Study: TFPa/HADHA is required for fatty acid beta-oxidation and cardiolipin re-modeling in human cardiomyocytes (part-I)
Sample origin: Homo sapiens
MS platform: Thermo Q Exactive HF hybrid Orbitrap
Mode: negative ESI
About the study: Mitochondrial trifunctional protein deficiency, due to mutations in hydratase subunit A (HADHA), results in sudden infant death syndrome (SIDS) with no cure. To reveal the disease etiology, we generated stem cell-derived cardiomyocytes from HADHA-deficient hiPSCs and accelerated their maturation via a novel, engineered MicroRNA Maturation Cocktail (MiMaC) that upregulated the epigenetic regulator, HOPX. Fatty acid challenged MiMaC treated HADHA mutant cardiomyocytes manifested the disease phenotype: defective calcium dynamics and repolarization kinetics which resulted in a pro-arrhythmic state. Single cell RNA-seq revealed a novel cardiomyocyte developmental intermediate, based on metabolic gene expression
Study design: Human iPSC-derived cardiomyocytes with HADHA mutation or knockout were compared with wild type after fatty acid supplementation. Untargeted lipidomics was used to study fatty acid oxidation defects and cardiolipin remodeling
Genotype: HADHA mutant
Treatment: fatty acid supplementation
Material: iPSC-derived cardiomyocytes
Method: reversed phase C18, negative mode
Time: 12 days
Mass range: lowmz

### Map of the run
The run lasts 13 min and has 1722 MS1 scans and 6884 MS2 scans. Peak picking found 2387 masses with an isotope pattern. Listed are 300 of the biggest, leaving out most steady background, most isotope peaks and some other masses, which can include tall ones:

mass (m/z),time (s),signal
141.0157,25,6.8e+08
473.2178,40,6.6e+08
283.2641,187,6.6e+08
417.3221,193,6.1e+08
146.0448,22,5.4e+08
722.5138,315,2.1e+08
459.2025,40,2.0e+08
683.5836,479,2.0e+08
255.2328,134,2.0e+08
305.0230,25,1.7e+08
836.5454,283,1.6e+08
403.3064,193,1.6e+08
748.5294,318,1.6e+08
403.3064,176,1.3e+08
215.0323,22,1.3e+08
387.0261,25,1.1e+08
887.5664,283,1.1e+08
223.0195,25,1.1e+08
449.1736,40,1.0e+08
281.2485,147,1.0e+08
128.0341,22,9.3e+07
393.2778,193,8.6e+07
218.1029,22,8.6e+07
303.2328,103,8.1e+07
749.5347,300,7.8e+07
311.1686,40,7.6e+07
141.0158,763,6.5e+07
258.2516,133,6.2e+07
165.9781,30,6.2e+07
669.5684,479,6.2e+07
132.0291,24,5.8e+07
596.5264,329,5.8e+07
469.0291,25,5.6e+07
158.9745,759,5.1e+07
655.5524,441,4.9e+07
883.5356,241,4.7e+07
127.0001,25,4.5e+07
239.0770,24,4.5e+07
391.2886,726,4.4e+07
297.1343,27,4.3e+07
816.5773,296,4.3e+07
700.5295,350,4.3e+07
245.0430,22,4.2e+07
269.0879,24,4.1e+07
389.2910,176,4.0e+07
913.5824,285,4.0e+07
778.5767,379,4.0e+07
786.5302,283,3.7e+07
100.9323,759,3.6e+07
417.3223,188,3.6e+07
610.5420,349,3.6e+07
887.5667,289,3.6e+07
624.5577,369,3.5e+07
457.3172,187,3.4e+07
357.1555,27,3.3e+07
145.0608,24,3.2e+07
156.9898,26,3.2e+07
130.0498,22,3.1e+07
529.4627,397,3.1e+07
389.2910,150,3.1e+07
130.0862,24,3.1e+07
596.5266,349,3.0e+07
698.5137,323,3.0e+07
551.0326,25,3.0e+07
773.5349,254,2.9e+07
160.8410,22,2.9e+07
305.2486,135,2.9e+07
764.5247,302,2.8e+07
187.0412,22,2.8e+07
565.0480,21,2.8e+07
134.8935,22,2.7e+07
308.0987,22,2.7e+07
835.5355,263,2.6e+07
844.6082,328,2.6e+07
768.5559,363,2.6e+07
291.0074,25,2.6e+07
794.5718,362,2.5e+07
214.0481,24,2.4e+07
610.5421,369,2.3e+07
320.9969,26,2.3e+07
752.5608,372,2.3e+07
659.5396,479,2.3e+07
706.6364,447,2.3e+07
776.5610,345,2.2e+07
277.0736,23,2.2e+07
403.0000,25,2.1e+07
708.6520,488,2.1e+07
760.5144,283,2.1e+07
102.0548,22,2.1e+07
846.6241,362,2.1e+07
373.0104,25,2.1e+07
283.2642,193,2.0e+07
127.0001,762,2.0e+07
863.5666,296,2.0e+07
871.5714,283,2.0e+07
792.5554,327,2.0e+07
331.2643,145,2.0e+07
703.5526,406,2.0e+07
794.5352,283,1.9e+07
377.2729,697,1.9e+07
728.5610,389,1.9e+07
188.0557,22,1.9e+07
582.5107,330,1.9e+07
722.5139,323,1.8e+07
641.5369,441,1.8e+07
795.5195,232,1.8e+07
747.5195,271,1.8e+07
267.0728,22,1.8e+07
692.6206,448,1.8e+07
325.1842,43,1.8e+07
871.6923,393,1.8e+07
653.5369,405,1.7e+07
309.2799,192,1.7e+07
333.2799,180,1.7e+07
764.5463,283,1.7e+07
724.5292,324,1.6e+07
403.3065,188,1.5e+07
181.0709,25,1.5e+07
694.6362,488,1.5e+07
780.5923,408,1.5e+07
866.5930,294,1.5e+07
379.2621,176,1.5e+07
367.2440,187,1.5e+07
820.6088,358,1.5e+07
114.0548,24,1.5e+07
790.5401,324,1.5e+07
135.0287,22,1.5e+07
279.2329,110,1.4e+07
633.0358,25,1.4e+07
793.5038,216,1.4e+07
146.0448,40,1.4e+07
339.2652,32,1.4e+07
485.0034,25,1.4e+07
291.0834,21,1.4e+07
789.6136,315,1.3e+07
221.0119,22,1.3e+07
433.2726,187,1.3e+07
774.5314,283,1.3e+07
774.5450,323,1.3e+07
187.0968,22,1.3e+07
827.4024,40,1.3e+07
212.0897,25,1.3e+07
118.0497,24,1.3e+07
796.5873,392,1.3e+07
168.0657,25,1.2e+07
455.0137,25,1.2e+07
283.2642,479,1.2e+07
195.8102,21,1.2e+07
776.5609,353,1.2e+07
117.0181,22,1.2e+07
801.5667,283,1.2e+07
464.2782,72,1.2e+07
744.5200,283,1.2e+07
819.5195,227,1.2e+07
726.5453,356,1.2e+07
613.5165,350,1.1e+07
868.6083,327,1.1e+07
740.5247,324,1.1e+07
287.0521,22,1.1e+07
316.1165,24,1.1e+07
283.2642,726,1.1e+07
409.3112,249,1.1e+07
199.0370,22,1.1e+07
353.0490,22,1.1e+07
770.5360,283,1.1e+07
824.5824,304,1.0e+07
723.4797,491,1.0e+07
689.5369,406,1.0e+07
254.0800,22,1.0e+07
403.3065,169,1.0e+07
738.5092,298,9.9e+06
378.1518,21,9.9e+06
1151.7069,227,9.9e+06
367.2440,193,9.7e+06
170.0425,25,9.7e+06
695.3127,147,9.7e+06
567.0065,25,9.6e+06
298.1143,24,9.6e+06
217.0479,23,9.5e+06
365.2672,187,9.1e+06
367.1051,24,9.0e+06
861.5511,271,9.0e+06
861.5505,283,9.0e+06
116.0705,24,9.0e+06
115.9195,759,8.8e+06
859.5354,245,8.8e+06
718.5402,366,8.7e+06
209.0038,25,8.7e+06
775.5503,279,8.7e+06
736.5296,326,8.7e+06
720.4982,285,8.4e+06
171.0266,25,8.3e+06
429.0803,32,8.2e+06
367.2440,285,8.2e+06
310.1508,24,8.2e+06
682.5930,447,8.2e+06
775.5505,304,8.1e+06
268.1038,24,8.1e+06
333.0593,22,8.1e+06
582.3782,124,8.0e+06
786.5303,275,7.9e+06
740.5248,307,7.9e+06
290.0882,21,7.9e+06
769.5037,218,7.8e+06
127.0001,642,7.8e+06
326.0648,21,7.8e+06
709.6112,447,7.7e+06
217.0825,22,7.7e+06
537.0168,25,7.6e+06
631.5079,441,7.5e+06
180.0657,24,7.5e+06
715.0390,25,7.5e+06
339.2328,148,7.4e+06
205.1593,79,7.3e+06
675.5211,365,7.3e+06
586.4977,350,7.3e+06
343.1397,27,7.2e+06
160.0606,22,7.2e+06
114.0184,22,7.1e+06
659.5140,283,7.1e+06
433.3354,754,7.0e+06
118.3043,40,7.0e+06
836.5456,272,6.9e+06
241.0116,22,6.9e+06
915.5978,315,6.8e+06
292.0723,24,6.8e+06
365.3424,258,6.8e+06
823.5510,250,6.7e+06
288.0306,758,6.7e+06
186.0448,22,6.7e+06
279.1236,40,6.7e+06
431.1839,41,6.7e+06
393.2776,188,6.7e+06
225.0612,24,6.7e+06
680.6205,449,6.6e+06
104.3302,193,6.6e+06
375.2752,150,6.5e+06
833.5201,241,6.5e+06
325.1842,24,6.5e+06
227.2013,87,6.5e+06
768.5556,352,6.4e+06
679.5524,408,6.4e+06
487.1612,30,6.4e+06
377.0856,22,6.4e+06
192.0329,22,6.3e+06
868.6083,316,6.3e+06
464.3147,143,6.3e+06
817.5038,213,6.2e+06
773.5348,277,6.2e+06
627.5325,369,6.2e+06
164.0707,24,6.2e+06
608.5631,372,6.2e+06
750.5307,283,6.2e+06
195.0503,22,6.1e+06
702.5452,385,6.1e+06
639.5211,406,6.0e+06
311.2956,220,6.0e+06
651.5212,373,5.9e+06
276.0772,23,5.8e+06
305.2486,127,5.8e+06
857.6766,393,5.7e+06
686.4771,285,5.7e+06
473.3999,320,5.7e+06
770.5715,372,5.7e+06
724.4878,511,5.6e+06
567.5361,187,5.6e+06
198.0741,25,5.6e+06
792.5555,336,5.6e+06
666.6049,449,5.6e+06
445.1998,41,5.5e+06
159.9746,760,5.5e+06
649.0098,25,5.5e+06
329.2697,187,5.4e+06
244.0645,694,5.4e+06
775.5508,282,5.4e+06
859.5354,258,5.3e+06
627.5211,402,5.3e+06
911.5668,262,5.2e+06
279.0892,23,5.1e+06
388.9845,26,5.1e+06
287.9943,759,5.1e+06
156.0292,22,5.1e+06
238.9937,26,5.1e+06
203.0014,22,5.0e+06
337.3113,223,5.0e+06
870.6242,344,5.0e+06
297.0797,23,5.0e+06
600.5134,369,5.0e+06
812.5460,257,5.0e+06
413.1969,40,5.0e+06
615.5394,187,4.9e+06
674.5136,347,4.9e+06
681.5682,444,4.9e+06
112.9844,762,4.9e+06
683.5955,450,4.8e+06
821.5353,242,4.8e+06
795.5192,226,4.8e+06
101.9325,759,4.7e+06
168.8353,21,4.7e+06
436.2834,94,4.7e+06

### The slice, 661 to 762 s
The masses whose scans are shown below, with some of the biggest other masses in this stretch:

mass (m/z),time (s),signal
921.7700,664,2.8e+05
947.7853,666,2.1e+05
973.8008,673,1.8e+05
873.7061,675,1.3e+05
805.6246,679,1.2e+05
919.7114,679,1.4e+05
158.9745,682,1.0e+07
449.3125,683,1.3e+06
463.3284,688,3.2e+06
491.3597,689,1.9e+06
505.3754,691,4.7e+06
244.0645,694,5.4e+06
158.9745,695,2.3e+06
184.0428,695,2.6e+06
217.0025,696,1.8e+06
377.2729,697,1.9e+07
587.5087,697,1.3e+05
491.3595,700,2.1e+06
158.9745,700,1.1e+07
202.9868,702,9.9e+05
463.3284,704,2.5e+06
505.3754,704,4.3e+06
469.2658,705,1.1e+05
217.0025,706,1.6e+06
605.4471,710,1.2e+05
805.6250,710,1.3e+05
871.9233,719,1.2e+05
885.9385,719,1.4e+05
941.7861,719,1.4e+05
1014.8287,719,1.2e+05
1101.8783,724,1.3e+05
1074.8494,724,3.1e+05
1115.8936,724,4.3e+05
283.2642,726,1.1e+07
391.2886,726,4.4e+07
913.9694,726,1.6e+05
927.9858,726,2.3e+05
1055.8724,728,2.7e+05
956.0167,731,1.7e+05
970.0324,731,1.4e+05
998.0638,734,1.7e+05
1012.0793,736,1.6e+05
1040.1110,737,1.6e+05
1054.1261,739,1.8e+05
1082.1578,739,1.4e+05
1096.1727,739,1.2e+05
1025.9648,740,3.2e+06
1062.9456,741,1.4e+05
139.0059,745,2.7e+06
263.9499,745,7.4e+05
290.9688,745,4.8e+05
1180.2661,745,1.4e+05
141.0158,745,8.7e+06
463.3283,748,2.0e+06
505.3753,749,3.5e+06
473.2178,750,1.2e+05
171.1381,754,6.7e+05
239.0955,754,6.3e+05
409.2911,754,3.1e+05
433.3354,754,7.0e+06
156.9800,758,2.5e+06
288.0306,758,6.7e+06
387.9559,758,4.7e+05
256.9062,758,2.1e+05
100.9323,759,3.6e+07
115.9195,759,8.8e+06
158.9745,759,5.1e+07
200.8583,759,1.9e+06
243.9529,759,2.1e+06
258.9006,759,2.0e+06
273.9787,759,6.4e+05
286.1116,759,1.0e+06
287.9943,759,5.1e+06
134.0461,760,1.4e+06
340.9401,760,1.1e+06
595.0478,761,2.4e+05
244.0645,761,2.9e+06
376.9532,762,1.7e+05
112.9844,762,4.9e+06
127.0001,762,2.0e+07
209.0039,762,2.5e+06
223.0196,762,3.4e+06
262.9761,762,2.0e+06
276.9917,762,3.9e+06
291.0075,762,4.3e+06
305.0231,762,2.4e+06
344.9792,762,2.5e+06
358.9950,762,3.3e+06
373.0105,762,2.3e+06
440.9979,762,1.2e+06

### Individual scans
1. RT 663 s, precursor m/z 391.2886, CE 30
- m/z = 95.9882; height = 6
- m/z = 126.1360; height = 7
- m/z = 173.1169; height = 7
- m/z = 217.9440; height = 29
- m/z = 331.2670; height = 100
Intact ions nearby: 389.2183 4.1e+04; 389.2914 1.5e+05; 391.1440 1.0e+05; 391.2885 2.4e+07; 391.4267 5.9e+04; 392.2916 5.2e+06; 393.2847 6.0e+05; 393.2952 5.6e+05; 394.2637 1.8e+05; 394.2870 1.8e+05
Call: Precursor loses C2H4O2 to 331.2670. Formula candidates: C21H43O4S-, score 0.09. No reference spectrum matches.

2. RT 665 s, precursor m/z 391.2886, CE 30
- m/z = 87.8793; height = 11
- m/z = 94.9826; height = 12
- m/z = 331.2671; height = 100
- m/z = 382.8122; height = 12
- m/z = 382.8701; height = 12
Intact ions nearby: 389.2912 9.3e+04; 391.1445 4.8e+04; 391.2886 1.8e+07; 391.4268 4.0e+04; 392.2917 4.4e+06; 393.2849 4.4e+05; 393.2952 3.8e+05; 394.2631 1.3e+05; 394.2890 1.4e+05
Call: Precursor loses C2H4O2 to 331.2671. Formula candidates: C21H43O4S-, score 0.11. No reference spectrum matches.

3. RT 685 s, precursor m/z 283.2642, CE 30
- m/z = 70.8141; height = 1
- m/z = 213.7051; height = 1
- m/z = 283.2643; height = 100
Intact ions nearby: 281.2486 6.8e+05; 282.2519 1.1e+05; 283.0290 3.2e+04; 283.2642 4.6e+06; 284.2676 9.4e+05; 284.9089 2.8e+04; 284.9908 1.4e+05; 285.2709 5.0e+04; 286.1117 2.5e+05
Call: Tentative composition C18H35O2-. Possibly formed in the source.

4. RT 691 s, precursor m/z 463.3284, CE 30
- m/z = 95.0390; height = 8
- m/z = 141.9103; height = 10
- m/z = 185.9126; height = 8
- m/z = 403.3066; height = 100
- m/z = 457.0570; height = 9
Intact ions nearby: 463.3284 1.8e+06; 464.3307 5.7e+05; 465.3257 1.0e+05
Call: Tentative composition C24H47O8-. (p = 0.90).
Peaks:
m/z 403.3066 C22H43O6- (C2H4O2 lost)
Chance of each structure for C22H44O6 [M+CH3COO]-:
0.22 2-hexadecoxy-6-(hydroxymethyl)oxane-3,4,5-triol, CCCCCCCCCCCCCCCCOC1OC(CO)C(O)C(O)C1O
0.78 none of these

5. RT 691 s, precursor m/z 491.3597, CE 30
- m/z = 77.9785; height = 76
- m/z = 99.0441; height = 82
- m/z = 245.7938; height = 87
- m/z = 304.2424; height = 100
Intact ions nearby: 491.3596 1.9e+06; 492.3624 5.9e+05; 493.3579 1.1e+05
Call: Tentative composition C26H51O8-. This scan alone may not settle the call. Much of the strong signal is not assigned to this ion.

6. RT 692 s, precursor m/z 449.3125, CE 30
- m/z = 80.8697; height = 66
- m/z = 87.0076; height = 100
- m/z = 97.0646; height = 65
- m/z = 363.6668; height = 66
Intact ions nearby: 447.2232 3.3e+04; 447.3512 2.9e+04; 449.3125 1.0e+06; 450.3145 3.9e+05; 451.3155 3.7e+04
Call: Tentative composition C23H45O8-. This scan alone may not settle the call.

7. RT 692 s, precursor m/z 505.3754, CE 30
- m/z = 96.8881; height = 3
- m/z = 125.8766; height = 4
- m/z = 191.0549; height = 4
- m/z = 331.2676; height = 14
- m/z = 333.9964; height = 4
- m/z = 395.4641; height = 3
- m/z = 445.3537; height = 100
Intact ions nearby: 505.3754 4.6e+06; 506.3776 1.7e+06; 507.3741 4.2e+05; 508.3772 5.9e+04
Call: Tentative composition C27H53O8-. This scan alone may not settle the call. (p = 0.90).
Peaks:
m/z 445.3537 C25H49O6- (C2H4O2 lost)

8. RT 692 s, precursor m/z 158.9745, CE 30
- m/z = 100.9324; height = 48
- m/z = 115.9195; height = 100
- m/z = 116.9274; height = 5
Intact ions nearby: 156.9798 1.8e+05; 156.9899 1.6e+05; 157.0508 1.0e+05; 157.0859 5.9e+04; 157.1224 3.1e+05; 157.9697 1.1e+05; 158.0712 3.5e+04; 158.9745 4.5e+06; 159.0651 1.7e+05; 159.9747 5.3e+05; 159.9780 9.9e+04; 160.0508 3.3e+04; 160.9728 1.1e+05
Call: Likely inorganic or metal-containing ion. (p = 0.80)

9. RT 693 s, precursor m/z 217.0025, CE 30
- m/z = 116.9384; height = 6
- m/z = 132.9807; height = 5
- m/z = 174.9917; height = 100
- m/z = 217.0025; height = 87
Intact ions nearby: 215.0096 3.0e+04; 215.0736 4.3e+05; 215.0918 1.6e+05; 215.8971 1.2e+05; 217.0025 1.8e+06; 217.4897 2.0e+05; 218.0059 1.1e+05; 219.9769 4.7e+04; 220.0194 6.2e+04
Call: Likely inorganic or metal-containing ion. This scan alone may not settle the call. (p = 0.78)

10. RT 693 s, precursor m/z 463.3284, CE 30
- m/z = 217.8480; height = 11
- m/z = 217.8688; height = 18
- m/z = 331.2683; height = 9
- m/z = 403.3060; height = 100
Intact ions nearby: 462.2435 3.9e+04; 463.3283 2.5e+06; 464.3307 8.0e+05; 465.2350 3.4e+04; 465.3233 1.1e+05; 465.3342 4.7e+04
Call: Composition C24H47O8-; not identified further. This scan alone may not settle the call. (p = 0.93).
Peaks:
m/z 403.3060 C22H43O6- (C2H4O2 lost)
Chance of each structure for C22H44O6 [M+CH3COO]-:
0.18 2-hexadecoxy-6-(hydroxymethyl)oxane-3,4,5-triol, CCCCCCCCCCCCCCCCOC1OC(CO)C(O)C(O)C1O
0.82 none of these

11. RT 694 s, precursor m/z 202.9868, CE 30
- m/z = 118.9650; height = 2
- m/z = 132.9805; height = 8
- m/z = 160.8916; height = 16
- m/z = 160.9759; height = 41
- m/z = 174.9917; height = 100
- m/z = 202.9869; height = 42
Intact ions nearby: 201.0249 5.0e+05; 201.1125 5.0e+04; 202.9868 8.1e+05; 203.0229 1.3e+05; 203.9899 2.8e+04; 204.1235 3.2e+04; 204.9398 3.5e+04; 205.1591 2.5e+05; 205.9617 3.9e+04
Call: Precursor loses CO to 174.9917, C2H2O to 160.9759. Formula candidates: C5H4N2O5P-, score 0.68. Assuming C5H4N2O5P-: assigned ions: 174.9917 C4H4N2O4P-, 160.9759 C3H2N2O4P-, 132.9805 C2H2N2O3P-. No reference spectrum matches.

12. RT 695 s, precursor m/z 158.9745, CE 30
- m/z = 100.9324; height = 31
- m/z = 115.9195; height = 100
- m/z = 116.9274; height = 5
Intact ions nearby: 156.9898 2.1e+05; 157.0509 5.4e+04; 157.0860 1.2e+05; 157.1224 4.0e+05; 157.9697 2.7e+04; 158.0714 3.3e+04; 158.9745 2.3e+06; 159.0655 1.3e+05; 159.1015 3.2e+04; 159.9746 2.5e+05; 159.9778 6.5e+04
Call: Likely inorganic or metal-containing ion. (p = 0.80)

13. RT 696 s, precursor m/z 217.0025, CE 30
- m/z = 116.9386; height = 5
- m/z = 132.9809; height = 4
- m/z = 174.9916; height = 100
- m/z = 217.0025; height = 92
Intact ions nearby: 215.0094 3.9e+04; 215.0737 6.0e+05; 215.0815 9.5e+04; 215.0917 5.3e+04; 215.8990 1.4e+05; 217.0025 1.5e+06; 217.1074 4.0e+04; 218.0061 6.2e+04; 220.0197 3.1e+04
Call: Likely inorganic or metal-containing ion. This scan alone may not settle the call. (p = 0.78)

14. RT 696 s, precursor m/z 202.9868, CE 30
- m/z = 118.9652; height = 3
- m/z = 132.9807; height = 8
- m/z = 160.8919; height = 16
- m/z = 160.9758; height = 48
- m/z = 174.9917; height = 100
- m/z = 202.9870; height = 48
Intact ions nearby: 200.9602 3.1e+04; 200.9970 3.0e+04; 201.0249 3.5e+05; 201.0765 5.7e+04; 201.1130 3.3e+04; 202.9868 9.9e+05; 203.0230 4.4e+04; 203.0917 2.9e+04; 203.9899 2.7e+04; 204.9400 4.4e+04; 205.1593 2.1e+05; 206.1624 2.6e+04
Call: Precursor loses CO to 174.9917, C2H2O to 160.9758. Formula candidates: C5H4N2O5P-, score 0.63. Assuming C5H4N2O5P-: peaks explained: 174.9917 C4H4N2O4P-, 160.9758 C3H2N2O4P-, 132.9807 C2H2N2O3P-. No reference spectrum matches.

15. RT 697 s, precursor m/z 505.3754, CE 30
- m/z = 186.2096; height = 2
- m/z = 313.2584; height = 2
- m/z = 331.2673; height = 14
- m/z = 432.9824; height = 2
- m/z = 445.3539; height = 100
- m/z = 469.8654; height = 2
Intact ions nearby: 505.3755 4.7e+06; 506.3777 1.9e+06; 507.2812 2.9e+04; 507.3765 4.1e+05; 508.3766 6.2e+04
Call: Tentative composition C27H53O8-. This scan alone may not settle the call. (p = 0.88).
Peaks:
m/z 445.3539 C25H49O6- (C2H4O2 lost)

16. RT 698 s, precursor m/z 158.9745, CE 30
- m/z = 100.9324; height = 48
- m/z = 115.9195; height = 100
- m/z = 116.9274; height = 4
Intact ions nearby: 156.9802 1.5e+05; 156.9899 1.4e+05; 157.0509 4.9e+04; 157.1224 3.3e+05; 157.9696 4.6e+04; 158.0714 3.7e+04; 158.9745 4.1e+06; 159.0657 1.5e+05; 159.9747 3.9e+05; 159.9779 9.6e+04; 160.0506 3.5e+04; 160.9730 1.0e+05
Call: Likely inorganic or metal-containing ion. (p = 0.80)

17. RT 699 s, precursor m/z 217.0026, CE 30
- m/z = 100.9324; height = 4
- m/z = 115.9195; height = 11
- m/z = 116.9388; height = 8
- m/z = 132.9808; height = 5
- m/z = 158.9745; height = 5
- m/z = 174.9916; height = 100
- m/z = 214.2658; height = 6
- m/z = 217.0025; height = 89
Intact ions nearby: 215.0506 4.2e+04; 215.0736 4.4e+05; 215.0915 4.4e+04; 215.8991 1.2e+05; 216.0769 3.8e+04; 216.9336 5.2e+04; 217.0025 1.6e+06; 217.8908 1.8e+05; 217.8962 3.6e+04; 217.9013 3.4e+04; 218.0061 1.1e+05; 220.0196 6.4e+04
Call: Likely inorganic or metal-containing ion. This scan alone may not settle the call. (p = 0.78)

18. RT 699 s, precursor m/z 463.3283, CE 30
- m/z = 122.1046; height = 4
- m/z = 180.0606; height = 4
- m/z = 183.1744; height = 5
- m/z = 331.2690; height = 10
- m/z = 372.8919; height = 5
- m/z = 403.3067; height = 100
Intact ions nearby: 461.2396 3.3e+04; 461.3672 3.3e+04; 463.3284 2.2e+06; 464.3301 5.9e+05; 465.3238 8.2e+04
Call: Tentative composition C24H47O8-. (p = 0.88).
Peaks:
m/z 403.3067 C22H43O6- (C2H4O2 lost)
Chance of each structure for C22H44O6 [M+CH3COO]-:
0.16 2-hexadecoxy-6-(hydroxymethyl)oxane-3,4,5-triol, CCCCCCCCCCCCCCCCOC1OC(CO)C(O)C(O)C1O
0.84 none of these

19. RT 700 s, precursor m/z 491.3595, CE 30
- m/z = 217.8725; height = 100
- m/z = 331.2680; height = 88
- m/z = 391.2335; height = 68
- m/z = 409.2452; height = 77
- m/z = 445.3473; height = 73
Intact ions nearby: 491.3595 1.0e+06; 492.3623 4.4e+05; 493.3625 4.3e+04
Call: Tentative composition C26H51O8-. This scan alone may not settle the call.

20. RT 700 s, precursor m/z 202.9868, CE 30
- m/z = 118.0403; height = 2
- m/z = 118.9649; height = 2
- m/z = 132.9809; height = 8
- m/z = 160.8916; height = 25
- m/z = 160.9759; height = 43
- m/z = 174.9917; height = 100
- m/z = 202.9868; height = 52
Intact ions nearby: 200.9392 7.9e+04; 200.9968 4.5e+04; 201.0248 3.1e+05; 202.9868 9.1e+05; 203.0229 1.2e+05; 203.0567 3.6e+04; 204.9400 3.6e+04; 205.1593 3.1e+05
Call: Precursor loses CO to 174.9917, C2H2O to 160.9759. Formula candidates: C6H4ClN2O4-, score 0.43. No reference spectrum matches.

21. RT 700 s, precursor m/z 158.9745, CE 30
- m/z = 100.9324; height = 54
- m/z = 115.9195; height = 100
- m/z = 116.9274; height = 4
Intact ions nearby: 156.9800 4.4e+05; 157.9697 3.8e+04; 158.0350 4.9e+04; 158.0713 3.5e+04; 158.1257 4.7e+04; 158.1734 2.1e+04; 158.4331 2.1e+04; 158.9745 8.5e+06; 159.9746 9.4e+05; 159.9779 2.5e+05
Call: Likely inorganic or metal-containing ion. (p = 0.80)

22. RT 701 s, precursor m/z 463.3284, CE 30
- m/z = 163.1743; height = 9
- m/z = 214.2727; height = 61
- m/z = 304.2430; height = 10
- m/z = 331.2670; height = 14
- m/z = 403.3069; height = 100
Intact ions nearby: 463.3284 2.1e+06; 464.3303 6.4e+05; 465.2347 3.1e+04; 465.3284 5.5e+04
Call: Tentative composition C24H47O8-. (p = 0.73).
Peaks:
m/z 403.3069 C22H43O6- (C2H4O2 lost)

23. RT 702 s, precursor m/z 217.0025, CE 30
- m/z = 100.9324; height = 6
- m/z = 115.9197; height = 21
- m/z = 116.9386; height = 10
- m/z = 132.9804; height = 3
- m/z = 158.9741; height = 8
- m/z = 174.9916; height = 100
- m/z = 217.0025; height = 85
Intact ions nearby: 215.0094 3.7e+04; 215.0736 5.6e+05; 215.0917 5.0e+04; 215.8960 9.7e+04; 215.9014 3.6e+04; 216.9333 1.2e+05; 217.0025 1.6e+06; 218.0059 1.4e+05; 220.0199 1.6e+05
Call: Likely inorganic or metal-containing ion. (p = 0.80)

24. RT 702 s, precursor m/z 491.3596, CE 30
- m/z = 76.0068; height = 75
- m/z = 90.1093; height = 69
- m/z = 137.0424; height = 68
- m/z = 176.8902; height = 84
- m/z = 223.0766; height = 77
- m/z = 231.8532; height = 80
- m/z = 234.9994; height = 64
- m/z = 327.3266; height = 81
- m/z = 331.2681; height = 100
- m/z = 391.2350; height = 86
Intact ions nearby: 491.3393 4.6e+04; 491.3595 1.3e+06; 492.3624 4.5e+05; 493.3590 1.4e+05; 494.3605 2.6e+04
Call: Tentative composition C26H51O8-. This scan alone may not settle the call. Much of the strong signal is not assigned to this ion.

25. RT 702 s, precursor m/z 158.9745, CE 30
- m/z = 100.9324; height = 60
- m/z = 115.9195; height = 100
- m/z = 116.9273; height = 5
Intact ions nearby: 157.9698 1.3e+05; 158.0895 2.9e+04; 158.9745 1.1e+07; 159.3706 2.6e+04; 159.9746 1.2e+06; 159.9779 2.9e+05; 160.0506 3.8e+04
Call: Likely inorganic or metal-containing ion. (p = 0.80)

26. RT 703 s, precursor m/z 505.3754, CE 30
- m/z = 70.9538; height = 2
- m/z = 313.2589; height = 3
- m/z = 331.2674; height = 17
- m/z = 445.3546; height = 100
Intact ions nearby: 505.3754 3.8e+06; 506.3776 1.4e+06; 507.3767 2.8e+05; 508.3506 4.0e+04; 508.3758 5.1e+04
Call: Composition C27H53O8-; not identified further. This scan alone may not settle the call. (p = 0.91).
Peaks:
m/z 445.3546 C25H49O6- (C2H4O2 lost)

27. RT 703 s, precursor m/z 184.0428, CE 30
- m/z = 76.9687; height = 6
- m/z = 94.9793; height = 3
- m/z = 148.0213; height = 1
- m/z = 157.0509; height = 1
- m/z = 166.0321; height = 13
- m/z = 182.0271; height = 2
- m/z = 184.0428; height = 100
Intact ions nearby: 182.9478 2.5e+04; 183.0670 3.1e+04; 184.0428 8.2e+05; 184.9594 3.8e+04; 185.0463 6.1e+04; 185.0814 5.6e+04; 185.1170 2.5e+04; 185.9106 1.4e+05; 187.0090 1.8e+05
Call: Precursor loses H2O to 166.0321. No confident formula. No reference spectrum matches.

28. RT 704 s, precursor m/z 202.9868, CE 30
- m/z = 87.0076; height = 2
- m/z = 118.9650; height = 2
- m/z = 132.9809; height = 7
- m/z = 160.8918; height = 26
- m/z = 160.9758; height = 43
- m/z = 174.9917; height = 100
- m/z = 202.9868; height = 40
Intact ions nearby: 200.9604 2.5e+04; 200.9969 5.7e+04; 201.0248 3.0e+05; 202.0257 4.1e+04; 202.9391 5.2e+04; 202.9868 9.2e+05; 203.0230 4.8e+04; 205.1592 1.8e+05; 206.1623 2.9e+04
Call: Precursor loses CO to 174.9917, C2H2O to 160.9758. Formula candidates: C6H4ClN2O4-, score 0.62. Assuming C6H4ClN2O4-: assigned product ions: 174.9917 C5H4ClN2O3-, 160.9758 C4H2ClN2O3-, 132.9809 C3H2ClN2O2-. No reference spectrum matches.

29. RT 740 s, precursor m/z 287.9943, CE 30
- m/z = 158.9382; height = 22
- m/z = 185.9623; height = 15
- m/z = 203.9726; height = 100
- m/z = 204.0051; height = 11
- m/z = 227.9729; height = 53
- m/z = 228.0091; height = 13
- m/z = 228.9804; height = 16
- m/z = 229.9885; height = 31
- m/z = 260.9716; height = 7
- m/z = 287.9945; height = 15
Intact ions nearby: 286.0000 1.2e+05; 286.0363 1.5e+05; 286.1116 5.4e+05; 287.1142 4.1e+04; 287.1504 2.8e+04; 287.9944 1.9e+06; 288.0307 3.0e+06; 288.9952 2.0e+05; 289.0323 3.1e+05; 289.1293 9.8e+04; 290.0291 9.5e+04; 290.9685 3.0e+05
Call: Likely inorganic or metal-containing ion. (p = 0.80) The spectrum may be mixed.

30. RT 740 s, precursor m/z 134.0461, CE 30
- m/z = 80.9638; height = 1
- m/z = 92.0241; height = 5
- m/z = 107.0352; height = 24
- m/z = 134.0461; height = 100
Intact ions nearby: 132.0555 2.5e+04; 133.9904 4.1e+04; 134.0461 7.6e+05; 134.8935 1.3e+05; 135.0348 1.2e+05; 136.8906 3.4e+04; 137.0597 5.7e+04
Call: Composition C4H8NO4-; not identified further. This scan alone may not settle the call. (p = 0.92).
Peaks:
m/z 107.0352 C3H7O4- (HCN lost)
m/z 134.0461 C4H8NO4- precursor

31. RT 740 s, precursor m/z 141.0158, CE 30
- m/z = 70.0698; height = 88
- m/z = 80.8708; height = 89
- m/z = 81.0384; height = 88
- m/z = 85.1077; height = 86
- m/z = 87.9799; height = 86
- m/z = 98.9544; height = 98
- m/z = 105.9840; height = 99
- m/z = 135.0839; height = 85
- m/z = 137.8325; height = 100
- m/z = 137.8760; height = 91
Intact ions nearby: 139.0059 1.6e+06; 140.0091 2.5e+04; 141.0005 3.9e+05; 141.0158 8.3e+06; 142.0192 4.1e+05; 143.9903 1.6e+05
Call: Likely inorganic or metal-containing ion. (p = 0.65)

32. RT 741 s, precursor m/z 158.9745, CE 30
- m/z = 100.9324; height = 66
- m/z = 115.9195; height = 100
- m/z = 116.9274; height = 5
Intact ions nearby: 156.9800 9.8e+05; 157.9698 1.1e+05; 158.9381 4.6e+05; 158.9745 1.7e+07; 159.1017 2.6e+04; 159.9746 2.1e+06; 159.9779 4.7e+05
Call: Likely inorganic or metal-containing ion. (p = 0.80)

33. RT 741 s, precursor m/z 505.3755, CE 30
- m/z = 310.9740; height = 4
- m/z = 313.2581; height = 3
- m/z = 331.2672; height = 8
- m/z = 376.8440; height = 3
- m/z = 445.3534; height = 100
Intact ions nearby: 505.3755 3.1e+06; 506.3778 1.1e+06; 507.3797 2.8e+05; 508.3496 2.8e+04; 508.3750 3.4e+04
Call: Composition C27H53O8-; not identified further. This scan alone may not settle the call. (p = 0.94).
Peaks:
m/z 445.3534 C25H49O6- (C2H4O2 lost)

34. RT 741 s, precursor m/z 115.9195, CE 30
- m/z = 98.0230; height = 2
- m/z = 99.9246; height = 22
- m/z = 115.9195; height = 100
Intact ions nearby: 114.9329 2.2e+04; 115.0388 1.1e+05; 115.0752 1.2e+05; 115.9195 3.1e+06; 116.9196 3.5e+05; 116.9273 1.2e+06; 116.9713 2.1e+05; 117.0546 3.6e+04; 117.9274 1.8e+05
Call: Likely inorganic or metal-containing ion. (p = 0.80)

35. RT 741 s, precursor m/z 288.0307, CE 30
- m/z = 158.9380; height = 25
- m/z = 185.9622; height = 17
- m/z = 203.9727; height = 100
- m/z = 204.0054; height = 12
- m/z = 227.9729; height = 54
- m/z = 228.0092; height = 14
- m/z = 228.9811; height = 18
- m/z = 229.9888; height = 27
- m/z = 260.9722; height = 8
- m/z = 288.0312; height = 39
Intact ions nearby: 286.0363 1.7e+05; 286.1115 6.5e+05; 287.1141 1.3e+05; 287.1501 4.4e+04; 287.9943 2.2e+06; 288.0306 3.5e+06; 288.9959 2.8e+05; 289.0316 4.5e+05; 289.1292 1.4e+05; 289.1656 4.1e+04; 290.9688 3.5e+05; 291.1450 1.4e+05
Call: Likely inorganic or metal-containing ion. (p = 0.80)

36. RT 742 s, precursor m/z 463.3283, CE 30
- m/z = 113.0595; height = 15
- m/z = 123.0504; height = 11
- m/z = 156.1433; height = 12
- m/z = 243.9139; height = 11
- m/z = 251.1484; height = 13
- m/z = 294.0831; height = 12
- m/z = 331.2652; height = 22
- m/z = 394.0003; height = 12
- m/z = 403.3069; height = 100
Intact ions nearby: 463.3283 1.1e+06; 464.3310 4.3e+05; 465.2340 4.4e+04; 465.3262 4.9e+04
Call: Tentative composition C24H47O8-.

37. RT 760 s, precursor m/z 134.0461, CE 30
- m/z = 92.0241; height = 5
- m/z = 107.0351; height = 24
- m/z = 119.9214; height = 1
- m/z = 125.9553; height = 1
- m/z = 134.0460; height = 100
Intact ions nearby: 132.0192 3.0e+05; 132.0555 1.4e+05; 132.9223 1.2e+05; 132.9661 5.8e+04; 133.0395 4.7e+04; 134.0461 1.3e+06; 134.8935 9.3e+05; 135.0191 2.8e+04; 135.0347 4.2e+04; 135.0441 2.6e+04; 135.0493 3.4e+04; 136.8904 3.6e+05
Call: Composition C4H8NO4-; not identified further. (p = 0.92).
Peaks:
m/z 107.0351 C3H7O4- (HCN lost)
m/z 134.0460 C4H8NO4- precursor

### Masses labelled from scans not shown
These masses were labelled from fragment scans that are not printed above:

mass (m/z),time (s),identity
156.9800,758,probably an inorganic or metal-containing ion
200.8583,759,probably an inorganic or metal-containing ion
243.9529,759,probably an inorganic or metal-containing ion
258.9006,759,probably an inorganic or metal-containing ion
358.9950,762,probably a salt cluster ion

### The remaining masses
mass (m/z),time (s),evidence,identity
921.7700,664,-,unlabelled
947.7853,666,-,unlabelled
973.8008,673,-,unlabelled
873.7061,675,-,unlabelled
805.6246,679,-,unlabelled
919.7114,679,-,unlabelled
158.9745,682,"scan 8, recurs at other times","probably an inorganic or metal-containing ion (perhaps background, or a peak's tail)"
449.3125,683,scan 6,tentatively C23H45O8-
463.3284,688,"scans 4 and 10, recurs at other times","tentatively C24H47O8- (perhaps background, or a peak's tail)"
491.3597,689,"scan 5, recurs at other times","tentatively C26H51O8- (the spectrum may be mixed) (perhaps background, or a peak's tail)"
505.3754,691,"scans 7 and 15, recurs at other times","tentatively C27H53O8- (perhaps background, or a peak's tail)"
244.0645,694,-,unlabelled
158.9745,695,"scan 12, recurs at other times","probably an inorganic or metal-containing ion (perhaps background, or a peak's tail)"
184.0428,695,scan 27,unlabelled
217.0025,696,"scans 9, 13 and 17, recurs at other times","probably an inorganic or metal-containing ion (perhaps background, or a peak's tail)"
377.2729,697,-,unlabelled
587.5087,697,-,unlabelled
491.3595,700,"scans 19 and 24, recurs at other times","tentatively C26H51O8- (perhaps background, or a peak's tail)"
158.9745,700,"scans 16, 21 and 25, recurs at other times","probably an inorganic or metal-containing ion (perhaps background, or a peak's tail)"
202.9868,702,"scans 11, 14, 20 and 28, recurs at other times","unlabelled (perhaps background, or a peak's tail)"
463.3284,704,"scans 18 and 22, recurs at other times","tentatively C24H47O8- (perhaps background, or a peak's tail)"
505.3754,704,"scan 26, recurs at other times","probably C27H53O8- (perhaps background, or a peak's tail)"
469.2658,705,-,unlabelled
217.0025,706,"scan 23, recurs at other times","probably an inorganic or metal-containing ion (perhaps background, or a peak's tail)"
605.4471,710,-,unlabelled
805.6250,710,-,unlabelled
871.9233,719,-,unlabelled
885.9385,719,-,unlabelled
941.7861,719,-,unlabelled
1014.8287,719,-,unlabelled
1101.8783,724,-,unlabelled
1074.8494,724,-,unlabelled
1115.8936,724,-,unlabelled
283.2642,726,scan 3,tentatively C18H35O2-
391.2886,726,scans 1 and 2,unlabelled
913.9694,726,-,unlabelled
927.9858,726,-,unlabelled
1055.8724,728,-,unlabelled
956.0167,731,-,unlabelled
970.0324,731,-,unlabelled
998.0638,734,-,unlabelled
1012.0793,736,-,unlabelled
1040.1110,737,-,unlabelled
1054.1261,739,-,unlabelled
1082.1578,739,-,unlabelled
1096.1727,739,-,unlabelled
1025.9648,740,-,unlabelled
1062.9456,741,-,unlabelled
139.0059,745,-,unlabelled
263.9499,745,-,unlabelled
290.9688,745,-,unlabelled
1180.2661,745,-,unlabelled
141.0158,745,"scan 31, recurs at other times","probably an inorganic or metal-containing ion (perhaps background, or a peak's tail)"
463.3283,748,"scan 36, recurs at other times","tentatively C24H47O8- (perhaps background, or a peak's tail)"
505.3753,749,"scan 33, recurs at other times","probably C27H53O8- (perhaps background, or a peak's tail)"
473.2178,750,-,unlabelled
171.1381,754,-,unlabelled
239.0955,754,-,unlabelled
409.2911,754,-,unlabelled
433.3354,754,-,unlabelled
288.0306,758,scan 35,probably an inorganic or metal-containing ion
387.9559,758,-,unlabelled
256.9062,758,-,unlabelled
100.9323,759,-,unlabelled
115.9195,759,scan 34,probably an inorganic or metal-containing ion
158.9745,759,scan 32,probably an inorganic or metal-containing ion
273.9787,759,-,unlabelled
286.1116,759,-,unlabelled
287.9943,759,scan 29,probably an inorganic or metal-containing ion
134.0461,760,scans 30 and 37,probably C4H8NO4-
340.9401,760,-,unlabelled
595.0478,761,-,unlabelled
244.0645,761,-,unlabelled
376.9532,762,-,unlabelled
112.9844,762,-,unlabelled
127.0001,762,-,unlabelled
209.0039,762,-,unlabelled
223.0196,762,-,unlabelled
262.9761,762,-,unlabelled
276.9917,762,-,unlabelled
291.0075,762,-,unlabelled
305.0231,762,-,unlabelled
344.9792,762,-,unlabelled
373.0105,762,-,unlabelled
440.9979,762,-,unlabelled